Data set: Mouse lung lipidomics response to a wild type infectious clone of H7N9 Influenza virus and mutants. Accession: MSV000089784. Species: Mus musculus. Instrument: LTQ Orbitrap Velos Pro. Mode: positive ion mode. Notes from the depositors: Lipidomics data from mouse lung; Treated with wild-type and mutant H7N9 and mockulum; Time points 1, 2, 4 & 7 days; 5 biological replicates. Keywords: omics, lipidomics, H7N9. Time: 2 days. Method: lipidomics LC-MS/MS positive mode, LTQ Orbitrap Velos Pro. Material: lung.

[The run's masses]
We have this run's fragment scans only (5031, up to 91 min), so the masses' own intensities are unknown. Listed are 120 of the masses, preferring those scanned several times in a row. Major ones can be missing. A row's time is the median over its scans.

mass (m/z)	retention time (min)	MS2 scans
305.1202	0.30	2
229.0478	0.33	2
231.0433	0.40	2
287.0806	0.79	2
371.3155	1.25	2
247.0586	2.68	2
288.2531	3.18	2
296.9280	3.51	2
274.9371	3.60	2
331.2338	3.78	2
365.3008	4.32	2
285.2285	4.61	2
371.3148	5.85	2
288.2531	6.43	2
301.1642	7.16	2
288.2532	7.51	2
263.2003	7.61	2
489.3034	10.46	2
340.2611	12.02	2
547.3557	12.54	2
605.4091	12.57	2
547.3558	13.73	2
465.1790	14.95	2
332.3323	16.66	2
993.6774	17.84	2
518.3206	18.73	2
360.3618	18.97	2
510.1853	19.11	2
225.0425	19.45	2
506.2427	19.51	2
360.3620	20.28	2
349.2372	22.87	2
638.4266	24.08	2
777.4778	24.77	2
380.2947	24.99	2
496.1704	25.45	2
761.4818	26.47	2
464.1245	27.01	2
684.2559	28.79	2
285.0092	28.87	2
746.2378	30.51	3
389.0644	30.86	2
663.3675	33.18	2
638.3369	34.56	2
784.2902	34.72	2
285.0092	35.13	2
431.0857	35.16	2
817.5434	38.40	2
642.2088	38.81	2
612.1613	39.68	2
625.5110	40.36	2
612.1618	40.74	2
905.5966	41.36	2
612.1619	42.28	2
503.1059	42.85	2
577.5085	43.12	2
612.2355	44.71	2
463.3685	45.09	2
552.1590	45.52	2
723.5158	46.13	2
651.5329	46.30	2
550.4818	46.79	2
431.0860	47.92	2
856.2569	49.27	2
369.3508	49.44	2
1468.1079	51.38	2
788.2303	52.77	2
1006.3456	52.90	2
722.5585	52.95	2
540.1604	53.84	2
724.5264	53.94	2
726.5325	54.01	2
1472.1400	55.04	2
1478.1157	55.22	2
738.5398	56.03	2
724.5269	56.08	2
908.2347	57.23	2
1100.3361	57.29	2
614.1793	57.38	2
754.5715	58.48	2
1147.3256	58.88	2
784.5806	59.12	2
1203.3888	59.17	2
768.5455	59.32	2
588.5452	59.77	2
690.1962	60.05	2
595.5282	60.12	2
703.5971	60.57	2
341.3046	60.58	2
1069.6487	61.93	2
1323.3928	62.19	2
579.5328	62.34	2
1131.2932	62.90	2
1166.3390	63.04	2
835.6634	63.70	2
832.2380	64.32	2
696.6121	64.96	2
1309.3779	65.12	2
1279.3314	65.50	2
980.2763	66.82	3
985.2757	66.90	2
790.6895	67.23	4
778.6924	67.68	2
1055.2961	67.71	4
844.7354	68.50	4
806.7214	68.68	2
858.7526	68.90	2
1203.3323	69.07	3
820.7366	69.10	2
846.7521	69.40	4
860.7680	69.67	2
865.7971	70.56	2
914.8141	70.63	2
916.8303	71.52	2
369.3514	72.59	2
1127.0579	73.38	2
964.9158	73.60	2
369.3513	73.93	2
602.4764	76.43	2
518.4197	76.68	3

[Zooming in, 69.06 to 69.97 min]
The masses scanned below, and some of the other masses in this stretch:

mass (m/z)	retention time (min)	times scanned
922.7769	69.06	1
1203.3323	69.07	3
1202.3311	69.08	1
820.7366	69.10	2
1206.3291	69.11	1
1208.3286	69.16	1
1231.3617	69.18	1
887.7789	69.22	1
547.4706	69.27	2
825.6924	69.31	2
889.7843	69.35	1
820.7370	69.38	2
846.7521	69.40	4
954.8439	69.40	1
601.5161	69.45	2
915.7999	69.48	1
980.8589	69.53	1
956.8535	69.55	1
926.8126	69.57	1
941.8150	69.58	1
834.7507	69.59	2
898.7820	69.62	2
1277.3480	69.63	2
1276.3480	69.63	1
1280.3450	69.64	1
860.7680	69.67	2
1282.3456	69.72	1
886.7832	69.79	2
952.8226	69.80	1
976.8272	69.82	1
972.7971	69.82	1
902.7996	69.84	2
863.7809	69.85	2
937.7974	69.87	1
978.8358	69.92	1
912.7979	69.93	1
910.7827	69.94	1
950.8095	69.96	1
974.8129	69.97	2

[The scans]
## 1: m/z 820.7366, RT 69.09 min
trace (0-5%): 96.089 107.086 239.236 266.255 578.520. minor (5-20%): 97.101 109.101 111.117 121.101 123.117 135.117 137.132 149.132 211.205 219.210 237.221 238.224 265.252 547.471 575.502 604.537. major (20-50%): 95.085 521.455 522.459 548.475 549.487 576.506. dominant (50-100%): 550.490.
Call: triacylglycerol; TG 48:2; C51H94O6; [M+NH4]+.
Peak assignments: 575.502 C37H67O4+; 549.487 C35H65O4+; 547.471 C35H63O4+; 521.455 C33H61O4+; 265.252 C18H33O+; 237.221 C16H29O+; 219.210 C16H27+; 211.205 C14H27O+; 149.132 C11H17+; 137.132 C10H17+; 135.117 C10H15+; 123.117 C9H15+; 121.101 C9H13+; 111.117 C8H15+; 109.101 C8H13+; 97.101 C7H13+; 95.085 C7H11+

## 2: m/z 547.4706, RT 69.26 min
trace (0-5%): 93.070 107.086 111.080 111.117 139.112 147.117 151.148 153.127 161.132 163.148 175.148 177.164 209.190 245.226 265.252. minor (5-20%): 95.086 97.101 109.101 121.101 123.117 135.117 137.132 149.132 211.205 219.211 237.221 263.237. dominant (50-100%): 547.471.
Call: Ion formula C35H63O4+; adduct and structure open. Likely class: Glycerolipids.
Peak assignments: 547.471 C35H63O4+ (precursor); 265.252 C18H33O+; 263.237 C18H31O+; 245.226 C18H29+; 237.221 C16H29O+; 219.211 C16H27+; 211.205 C14H27O+; 209.190 C14H25O+; 177.164 C13H21+; 175.148 C13H19+; 163.148 C12H19+; 161.132 C12H17+; 153.127 C10H17O+; 151.148 C11H19+; 149.132 C11H17+; 147.117 C11H15+; 139.112 C9H15O+; 137.132 C10H17+; 135.117 C10H15+; 123.117 C9H15+; 121.101 C9H13+; 111.117 C8H15+; 111.080 C7H11O+; 109.101 C8H13+; 107.086 C8H11+; 97.101 C7H13+; 95.086 C7H11+; 93.070 C7H9+

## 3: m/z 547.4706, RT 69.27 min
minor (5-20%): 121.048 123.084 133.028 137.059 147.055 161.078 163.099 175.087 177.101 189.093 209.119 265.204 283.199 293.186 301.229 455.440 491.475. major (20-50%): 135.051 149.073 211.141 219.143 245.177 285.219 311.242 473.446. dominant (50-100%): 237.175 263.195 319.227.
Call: Ion formula C35H63O4+; adduct and structure open. This scan alone may not settle the call.

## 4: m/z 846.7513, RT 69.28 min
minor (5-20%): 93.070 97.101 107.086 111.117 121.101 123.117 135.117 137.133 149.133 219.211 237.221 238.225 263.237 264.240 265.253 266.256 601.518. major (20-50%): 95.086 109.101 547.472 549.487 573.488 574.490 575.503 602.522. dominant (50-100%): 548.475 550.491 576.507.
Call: [M+NH4]+ of TG 50:3, C53H96O6 (rule-based lipid annotation).
Peak assignments: 601.518 C39H69O4+; 575.503 C37H67O4+; 573.488 C37H65O4+; 549.487 C35H65O4+; 547.472 C35H63O4+; 265.253 C18H33O+; 263.237 C18H31O+; 237.221 C16H29O+; 219.211 C16H27+; 149.133 C11H17+; 137.133 C10H17+; 135.117 C10H15+; 123.117 C9H15+; 121.101 C9H13+; 111.117 C8H15+; 109.101 C8H13+; 107.086 C8H11+; 97.101 C7H13+; 95.086 C7H11+; 93.070 C7H9+

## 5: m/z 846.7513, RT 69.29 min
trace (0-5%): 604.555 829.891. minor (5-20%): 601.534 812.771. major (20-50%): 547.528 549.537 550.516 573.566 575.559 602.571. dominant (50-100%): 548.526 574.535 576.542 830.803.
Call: Ion formula C53H100NO6+; adduct and structure open. This scan alone may not settle the call.

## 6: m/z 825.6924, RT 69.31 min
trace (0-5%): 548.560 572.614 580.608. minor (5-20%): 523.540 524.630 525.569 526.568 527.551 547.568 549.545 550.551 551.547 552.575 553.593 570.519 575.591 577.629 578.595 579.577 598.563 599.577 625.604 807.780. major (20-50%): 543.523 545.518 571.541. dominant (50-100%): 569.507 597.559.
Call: Ion formula probably C51H94NaO6+. This scan alone may not settle the call.

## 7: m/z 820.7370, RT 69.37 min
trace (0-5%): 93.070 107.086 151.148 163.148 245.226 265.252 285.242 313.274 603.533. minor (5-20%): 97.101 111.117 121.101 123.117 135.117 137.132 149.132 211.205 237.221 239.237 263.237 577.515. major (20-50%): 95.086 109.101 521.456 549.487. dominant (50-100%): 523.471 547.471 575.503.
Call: triacylglycerol; TG 48:2; C51H94O6; [M+NH4]+.
Peak assignments: 575.503 C37H67O4+; 549.487 C35H65O4+; 547.471 C35H63O4+; 523.471 C33H63O4+; 521.456 C33H61O4+; 313.274 C19H37O3+; 263.237 C18H31O+; 239.237 C16H31O+; 237.221 C16H29O+; 211.205 C14H27O+; 149.132 C11H17+; 137.132 C10H17+; 135.117 C10H15+; 123.117 C9H15+; 121.101 C9H13+; 111.117 C8H15+; 109.101 C8H13+; 97.101 C7H13+; 95.086 C7H11+

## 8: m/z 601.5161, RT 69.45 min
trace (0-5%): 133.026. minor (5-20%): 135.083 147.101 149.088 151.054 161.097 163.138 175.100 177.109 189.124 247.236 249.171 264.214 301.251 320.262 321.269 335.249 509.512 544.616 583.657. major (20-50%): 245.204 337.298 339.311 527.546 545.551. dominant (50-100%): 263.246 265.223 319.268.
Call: Ion formula probably C39H69O4+. This scan alone may not settle the call. Much of the strong signal is not assigned to this ion.

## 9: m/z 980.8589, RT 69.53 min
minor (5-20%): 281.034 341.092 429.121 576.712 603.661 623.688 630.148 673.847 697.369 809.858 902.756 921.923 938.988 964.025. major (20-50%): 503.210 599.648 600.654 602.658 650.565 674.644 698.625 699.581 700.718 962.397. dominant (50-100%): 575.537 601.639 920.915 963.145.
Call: Ion formula probably C63H114NO6+.

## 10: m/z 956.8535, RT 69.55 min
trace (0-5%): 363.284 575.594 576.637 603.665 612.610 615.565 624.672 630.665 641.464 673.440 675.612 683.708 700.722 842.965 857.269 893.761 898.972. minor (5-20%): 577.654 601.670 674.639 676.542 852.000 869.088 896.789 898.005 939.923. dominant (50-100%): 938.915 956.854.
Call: Ion formula probably C61H112NO6+. What was isolated is the M+2 isotope of that ion.

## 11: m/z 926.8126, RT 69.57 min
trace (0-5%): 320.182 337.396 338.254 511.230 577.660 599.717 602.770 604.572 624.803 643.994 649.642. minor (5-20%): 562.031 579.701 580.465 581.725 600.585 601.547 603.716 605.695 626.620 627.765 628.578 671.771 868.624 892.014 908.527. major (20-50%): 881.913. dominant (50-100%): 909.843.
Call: Ion formula probably C59H108NO6+. Much of the strong signal is not assigned to this ion.

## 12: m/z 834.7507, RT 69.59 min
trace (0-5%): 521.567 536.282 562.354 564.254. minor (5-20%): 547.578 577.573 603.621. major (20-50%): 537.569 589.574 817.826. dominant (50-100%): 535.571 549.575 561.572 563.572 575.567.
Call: Ion formula C52H100NO6+; adduct and structure open. This scan alone may not settle the call.

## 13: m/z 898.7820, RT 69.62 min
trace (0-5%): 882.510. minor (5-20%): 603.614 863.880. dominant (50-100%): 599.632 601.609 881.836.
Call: Ion formula probably C57H104NO6+.

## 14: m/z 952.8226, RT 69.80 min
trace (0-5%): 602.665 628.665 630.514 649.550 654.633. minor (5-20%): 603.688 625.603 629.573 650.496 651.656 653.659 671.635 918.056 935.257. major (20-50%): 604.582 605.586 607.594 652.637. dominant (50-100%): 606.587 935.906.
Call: Ion formula probably C61H108NO6+. What was isolated is the M+2 isotope of that ion.

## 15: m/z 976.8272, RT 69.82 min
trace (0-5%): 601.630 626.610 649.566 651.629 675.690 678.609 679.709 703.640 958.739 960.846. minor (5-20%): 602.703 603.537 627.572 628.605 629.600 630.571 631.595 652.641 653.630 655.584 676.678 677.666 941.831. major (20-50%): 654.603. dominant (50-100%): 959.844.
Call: Ion formula probably C63H110NO6+. Much of the strong signal is not assigned to this ion.

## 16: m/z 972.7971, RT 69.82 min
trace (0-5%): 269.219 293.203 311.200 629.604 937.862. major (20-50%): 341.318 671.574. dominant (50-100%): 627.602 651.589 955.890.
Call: Ion formula C63H106NO6+; adduct and structure open. This scan alone may not settle the call.

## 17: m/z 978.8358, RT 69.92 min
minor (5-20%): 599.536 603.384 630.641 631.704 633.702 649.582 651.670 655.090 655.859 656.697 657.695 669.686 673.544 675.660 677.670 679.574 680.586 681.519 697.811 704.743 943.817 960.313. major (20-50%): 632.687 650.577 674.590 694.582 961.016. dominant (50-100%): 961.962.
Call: Ion formula probably C63H110NO6+. What was isolated is the M+2 isotope of that ion.

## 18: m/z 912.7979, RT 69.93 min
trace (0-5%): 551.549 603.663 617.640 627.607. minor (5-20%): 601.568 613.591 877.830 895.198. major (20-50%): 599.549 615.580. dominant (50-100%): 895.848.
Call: Ion formula probably C58H106NO6+. Much of the strong signal is not assigned to this ion.

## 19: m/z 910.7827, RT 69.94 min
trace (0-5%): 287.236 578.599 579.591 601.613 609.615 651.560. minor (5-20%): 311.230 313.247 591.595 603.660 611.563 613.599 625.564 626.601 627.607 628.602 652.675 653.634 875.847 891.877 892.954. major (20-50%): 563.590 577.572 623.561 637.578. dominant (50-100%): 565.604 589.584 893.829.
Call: Ion formula probably C58H104NO6+.

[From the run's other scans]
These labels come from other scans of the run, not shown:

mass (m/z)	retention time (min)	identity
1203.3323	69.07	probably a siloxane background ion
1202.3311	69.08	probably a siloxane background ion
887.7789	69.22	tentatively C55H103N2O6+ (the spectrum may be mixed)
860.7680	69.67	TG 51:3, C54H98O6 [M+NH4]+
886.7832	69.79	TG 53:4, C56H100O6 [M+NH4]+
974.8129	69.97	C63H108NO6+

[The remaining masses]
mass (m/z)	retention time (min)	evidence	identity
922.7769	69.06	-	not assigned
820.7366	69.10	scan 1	TG 48:2, C51H94O6 [M+NH4]+
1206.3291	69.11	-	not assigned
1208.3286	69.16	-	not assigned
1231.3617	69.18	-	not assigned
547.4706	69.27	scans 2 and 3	C35H63O4+
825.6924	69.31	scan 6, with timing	probably [M+Na]+ of the molecule that gives 820.7370 (TG 48:2)
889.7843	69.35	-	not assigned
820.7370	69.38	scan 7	TG 48:2, C51H94O6 [M+NH4]+
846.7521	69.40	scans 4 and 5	TG 50:3, C53H96O6 [M+NH4]+
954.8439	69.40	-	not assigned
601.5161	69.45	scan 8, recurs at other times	tentatively C39H69O4+ (the spectrum may be mixed) (perhaps background, or a peak's tail)
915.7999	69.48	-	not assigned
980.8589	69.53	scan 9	tentatively C63H114NO6+
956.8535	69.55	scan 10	perhaps an isotope peak of C61H112NO6+
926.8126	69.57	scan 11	tentatively C59H108NO6+ (the spectrum may be mixed)
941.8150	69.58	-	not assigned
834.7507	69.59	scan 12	probably C52H100NO6+
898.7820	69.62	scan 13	tentatively C57H104NO6+
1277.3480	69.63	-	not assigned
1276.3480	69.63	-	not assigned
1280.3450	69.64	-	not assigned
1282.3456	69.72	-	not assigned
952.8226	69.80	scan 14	perhaps an isotope peak of C61H108NO6+
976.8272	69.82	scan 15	tentatively C63H110NO6+ (the spectrum may be mixed)
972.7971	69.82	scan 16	probably C63H106NO6+
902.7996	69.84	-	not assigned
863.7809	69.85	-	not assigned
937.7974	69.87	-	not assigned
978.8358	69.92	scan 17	perhaps an isotope peak of C63H110NO6+
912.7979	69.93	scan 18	tentatively C58H106NO6+ (the spectrum may be mixed)
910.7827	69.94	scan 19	tentatively C58H104NO6+
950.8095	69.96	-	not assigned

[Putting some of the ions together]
- At 69.38 min, 2 masses probably come from one molecule, TG 48:2 (C51H94O6): 820.7370 [M+NH4]+ and 825.6924 [M+Na]+.